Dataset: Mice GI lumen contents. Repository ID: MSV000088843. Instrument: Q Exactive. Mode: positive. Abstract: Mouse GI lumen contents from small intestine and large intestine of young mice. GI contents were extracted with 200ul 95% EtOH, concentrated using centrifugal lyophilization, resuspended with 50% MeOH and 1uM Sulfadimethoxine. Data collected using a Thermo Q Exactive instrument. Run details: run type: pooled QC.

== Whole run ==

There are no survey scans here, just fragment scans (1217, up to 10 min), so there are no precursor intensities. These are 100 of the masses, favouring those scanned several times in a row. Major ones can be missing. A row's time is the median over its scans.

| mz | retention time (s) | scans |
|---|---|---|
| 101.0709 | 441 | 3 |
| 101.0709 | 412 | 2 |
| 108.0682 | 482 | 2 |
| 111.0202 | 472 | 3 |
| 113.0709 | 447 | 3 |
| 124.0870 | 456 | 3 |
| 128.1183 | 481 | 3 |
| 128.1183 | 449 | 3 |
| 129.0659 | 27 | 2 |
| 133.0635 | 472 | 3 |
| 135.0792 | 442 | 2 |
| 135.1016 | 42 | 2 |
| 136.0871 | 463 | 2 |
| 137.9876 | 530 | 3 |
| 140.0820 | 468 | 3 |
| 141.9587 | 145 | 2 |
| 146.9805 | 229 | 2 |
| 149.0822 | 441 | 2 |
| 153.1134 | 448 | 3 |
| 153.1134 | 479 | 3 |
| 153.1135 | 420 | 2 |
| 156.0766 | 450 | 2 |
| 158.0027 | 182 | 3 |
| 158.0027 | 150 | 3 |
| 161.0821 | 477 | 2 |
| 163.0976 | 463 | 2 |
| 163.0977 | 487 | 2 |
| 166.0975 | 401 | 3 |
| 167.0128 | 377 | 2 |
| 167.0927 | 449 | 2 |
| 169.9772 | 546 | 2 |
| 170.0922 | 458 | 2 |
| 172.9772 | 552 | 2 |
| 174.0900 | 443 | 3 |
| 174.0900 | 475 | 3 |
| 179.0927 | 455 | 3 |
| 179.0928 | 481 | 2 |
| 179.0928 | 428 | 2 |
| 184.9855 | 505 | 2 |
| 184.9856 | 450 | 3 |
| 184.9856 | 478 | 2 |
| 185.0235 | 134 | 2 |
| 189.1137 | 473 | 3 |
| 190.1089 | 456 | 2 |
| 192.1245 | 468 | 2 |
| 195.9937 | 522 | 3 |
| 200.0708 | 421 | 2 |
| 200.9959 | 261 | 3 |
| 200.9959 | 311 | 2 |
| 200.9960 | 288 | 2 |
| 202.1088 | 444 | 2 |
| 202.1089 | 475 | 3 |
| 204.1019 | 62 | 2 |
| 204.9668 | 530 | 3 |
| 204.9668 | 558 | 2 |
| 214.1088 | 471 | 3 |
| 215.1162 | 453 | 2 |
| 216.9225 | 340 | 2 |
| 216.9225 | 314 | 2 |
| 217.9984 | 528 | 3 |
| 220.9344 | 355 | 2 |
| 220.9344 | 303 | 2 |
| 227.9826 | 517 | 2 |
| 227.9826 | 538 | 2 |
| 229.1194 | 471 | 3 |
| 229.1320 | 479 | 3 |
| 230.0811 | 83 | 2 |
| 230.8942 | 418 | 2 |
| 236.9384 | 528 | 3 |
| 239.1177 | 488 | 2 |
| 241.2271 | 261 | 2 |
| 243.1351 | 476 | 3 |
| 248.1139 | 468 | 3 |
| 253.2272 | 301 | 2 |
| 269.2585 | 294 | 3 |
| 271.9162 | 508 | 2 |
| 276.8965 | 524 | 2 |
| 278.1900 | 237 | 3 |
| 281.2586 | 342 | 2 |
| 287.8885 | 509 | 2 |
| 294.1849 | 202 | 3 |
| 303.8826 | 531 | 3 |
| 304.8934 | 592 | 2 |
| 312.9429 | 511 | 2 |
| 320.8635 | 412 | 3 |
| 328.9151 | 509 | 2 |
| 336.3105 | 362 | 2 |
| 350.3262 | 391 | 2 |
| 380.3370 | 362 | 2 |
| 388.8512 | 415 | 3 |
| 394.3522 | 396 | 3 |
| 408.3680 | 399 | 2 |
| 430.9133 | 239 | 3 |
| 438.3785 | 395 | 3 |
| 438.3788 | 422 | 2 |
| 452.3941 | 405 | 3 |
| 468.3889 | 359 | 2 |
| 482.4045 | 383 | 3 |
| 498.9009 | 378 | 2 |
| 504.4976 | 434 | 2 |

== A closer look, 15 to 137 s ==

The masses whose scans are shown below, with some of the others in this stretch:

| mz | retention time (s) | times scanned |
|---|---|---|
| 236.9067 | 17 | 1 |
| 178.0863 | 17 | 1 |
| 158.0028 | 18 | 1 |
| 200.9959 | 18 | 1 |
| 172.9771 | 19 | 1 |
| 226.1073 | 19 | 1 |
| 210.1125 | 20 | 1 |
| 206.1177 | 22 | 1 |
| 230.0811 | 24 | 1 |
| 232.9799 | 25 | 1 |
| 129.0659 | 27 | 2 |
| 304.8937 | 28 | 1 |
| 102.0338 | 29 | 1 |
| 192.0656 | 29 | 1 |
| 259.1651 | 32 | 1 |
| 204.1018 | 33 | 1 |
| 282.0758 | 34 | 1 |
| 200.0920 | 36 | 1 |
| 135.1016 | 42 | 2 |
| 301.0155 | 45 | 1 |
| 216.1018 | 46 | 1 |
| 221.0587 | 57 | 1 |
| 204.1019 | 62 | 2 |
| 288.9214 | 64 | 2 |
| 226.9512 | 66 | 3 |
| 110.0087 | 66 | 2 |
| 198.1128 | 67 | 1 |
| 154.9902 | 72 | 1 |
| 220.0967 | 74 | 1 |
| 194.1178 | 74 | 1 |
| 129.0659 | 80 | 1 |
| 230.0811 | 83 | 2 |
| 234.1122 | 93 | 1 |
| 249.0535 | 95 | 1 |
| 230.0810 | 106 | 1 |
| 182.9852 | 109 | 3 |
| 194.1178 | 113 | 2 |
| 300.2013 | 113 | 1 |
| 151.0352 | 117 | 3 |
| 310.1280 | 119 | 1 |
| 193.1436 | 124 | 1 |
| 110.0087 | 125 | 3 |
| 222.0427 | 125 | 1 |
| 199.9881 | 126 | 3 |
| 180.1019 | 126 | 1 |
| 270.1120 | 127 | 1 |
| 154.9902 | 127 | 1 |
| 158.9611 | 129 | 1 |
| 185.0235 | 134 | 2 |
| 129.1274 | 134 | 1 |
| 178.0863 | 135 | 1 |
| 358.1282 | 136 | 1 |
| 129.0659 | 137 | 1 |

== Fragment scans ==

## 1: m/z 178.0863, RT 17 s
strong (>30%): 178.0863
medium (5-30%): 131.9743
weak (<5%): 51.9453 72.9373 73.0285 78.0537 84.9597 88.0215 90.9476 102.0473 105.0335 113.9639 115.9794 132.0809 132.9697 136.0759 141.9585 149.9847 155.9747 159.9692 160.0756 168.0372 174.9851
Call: Precursor loses H2O to 160.0756, C2H2O to 136.0759, CH2O2 to 132.0809. Composition C10H12NO2+; not identified further. Another ion of the same compound would help confirm this.

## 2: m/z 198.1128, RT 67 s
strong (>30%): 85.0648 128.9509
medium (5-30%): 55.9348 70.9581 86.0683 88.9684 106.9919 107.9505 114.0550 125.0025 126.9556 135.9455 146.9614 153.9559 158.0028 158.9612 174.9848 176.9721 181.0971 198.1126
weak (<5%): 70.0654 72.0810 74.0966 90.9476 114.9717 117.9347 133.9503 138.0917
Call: Unassigned.

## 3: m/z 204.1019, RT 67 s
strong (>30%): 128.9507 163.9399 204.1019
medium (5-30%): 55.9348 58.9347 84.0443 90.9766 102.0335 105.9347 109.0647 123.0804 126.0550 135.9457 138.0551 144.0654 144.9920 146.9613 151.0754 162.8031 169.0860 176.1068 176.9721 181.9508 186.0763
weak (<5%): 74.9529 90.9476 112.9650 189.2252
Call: Precursor loses CO to 176.1068, C6H6 to 126.0550. Best ion formula, uncertain: C12H14NO2+.

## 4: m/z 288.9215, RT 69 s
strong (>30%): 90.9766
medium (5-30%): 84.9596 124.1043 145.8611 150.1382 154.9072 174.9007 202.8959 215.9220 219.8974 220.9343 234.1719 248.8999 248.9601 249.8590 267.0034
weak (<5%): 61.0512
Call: Likely inorganic or metal-containing ion. Confidence 0.65.

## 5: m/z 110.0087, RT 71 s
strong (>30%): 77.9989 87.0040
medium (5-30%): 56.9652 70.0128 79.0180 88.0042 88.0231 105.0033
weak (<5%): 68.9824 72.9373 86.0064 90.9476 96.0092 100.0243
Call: Reads as magnesium adduct ion (MgC3H4NO2+). Confidence 0.94.

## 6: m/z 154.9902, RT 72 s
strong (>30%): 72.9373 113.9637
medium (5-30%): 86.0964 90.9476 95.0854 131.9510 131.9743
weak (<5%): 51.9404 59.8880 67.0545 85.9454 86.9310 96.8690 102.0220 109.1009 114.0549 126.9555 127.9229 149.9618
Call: Likely inorganic or metal-containing ion. Confidence 0.80.

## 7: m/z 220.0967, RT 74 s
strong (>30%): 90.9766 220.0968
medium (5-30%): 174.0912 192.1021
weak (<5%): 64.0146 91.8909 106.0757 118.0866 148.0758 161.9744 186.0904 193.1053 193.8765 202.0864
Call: Precursor loses H2O to 202.0864, CO to 192.1021, CH2O2 to 174.0912. Assigned product ions: 202.0864 C12H12NO2+, 192.1021 C11H14NO2+, 174.0912 C11H12NO+. Best ion formula, uncertain: C12H14NO3+.

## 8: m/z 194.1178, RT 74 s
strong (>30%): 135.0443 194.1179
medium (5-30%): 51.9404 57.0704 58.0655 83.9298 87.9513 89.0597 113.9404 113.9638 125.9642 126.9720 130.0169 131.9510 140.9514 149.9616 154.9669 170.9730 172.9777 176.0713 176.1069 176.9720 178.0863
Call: Precursor loses H2O to 176.1069, C3H9N to 135.0443. Composition C11H16NO2+; not identified further. This scan alone may not settle the call.

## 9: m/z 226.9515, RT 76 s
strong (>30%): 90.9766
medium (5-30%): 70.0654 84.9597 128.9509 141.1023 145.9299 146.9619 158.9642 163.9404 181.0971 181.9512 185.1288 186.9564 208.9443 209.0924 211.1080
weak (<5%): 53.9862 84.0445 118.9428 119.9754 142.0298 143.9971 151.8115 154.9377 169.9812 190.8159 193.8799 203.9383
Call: Likely salt cluster ion. Confidence 0.80.

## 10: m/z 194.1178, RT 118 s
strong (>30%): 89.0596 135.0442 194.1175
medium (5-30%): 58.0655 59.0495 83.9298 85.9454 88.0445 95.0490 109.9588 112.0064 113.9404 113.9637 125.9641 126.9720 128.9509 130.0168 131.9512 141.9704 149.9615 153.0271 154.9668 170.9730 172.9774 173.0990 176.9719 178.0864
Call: Precursor loses C3H9N to 135.0442. Best ion formula, uncertain: C11H16NO2+. This scan alone may not settle the call.

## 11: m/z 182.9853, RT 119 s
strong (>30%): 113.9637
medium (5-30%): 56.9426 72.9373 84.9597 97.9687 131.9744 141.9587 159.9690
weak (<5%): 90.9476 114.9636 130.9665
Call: Likely inorganic or metal-containing ion. Confidence 0.80.

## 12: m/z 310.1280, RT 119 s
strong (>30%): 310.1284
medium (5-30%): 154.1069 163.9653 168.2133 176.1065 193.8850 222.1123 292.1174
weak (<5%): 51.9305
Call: Precursor loses H2O to 292.1174. Best ion formula, uncertain: C15H20NO6+. Confidence 0.52.
Candidates for C15H19NO6 [M+H]+, with the chance of each: CCC1Oc2c(OC)cc(CO)cc2N(CC(=O)OC)C1=O: 0.10 | something else: 0.90

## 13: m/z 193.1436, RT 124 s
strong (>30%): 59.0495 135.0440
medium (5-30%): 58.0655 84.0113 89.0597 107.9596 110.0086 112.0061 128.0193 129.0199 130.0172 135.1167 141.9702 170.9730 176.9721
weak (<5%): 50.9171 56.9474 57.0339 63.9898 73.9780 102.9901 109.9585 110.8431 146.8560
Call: Best ion formula, uncertain: C9H21O4+. This spectrum alone may not be enough to confirm it. Much of the strong signal is not assigned to this ion.

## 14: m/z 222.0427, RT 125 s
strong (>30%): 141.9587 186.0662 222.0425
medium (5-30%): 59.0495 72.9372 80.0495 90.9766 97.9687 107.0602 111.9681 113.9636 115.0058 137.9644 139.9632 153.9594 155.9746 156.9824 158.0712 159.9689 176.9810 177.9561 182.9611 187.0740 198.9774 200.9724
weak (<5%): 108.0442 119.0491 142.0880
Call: Precursor loses HCl to 186.0662. Best ion formula, uncertain: C10H9ClN3O+.

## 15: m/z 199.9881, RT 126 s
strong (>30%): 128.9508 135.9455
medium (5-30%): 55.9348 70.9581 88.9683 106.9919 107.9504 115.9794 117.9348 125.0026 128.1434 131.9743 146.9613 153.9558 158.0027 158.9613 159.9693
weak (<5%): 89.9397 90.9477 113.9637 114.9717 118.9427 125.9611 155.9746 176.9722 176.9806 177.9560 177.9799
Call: Likely inorganic or metal-containing ion. Confidence 0.80.

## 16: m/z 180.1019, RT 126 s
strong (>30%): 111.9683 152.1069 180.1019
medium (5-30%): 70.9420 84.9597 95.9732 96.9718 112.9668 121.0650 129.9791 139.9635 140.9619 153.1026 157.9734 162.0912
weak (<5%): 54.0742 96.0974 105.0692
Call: Precursor loses H2O to 162.0912, CO to 152.1069. Ion C10H14NO2+, likely [M+H]+ of C10H13NO2; structure open.

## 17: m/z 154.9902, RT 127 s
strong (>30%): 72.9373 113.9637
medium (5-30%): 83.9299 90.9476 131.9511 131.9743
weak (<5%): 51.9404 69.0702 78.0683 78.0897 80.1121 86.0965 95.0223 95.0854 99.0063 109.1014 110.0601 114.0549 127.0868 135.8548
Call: Likely inorganic or metal-containing ion. Confidence 0.80.

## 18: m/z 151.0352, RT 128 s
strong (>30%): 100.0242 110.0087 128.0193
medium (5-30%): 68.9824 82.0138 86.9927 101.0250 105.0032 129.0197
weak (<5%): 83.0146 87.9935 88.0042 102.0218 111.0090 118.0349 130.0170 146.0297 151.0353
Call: Reads as magnesium adduct ion (MgC5H7N2O2+). Confidence 0.79.

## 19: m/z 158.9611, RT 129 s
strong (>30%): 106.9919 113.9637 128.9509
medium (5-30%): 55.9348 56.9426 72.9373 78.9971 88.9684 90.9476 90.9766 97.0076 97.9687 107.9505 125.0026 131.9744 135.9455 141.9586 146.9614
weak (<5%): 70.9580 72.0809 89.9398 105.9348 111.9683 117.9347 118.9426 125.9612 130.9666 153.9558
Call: Likely inorganic or metal-containing ion. Confidence 0.80.

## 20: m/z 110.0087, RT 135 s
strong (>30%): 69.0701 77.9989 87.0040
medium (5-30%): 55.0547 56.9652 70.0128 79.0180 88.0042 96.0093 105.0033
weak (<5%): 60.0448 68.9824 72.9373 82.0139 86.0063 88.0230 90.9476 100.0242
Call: Reads as magnesium adduct ion (MgC3H4NO2+). This scan alone may not settle the call. Confidence 0.92.

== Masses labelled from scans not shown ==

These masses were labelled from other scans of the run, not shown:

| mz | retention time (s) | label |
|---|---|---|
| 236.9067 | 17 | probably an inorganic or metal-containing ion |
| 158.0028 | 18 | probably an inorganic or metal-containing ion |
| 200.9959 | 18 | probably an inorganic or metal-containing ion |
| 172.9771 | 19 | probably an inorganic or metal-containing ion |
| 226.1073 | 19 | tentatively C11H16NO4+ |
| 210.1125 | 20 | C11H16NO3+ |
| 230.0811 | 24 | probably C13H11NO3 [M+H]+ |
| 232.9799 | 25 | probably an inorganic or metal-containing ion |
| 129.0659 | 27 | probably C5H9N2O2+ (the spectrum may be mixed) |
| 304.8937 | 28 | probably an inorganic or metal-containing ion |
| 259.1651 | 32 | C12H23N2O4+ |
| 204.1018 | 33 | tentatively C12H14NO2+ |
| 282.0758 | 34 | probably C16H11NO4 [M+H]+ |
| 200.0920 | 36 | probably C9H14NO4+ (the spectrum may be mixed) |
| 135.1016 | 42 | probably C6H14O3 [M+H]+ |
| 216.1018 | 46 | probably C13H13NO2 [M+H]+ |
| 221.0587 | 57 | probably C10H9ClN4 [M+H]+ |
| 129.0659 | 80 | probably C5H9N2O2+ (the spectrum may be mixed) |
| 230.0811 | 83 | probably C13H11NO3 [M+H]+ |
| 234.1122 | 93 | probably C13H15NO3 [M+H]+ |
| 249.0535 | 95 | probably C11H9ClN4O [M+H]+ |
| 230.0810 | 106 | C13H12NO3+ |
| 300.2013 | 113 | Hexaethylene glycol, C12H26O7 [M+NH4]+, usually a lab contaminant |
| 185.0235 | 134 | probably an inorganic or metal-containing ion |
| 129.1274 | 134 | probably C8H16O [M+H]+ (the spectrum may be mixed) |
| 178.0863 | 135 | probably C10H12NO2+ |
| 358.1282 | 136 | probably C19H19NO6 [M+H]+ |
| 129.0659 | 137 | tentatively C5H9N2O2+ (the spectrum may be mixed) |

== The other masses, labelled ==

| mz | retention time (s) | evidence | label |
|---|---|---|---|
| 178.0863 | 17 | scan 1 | probably C10H12NO2+ |
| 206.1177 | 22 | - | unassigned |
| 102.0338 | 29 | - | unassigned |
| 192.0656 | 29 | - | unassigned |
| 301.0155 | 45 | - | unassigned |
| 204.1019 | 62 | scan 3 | tentatively C12H14NO2+ |
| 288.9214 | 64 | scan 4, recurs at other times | probably an inorganic or metal-containing ion (perhaps background, or a peak's tail) |
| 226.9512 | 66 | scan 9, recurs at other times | probably a salt cluster ion (perhaps background, or a peak's tail) |
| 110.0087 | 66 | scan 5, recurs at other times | probably a magnesium adduct ion (perhaps background, or a peak's tail) |
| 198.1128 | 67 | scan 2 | unassigned |
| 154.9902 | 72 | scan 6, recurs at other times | probably an inorganic or metal-containing ion (perhaps background, or a peak's tail) |
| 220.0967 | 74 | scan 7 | tentatively C12H14NO3+ |
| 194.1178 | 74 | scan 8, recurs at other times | probably C11H16NO2+ (perhaps background, or a peak's tail) |
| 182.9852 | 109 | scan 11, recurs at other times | probably an inorganic or metal-containing ion (perhaps background, or a peak's tail) |
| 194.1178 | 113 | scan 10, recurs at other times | tentatively C11H16NO2+ (perhaps background, or a peak's tail) |
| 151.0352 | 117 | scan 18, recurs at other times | probably a magnesium adduct ion (perhaps background, or a peak's tail) |
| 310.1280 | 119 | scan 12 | tentatively C15H20NO6+ |
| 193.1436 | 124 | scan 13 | tentatively C9H21O4+ (the spectrum may be mixed) |
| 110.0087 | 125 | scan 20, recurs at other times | probably a magnesium adduct ion (perhaps background, or a peak's tail) |
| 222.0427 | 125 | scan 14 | tentatively C10H9ClN3O+ |
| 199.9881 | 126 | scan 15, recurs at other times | probably an inorganic or metal-containing ion (perhaps background, or a peak's tail) |
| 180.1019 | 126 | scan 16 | probably C10H13NO2 [M+H]+ |
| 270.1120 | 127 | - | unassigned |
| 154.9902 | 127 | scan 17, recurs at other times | probably an inorganic or metal-containing ion (perhaps background, or a peak's tail) |
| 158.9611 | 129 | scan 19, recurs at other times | probably an inorganic or metal-containing ion (perhaps background, or a peak's tail) |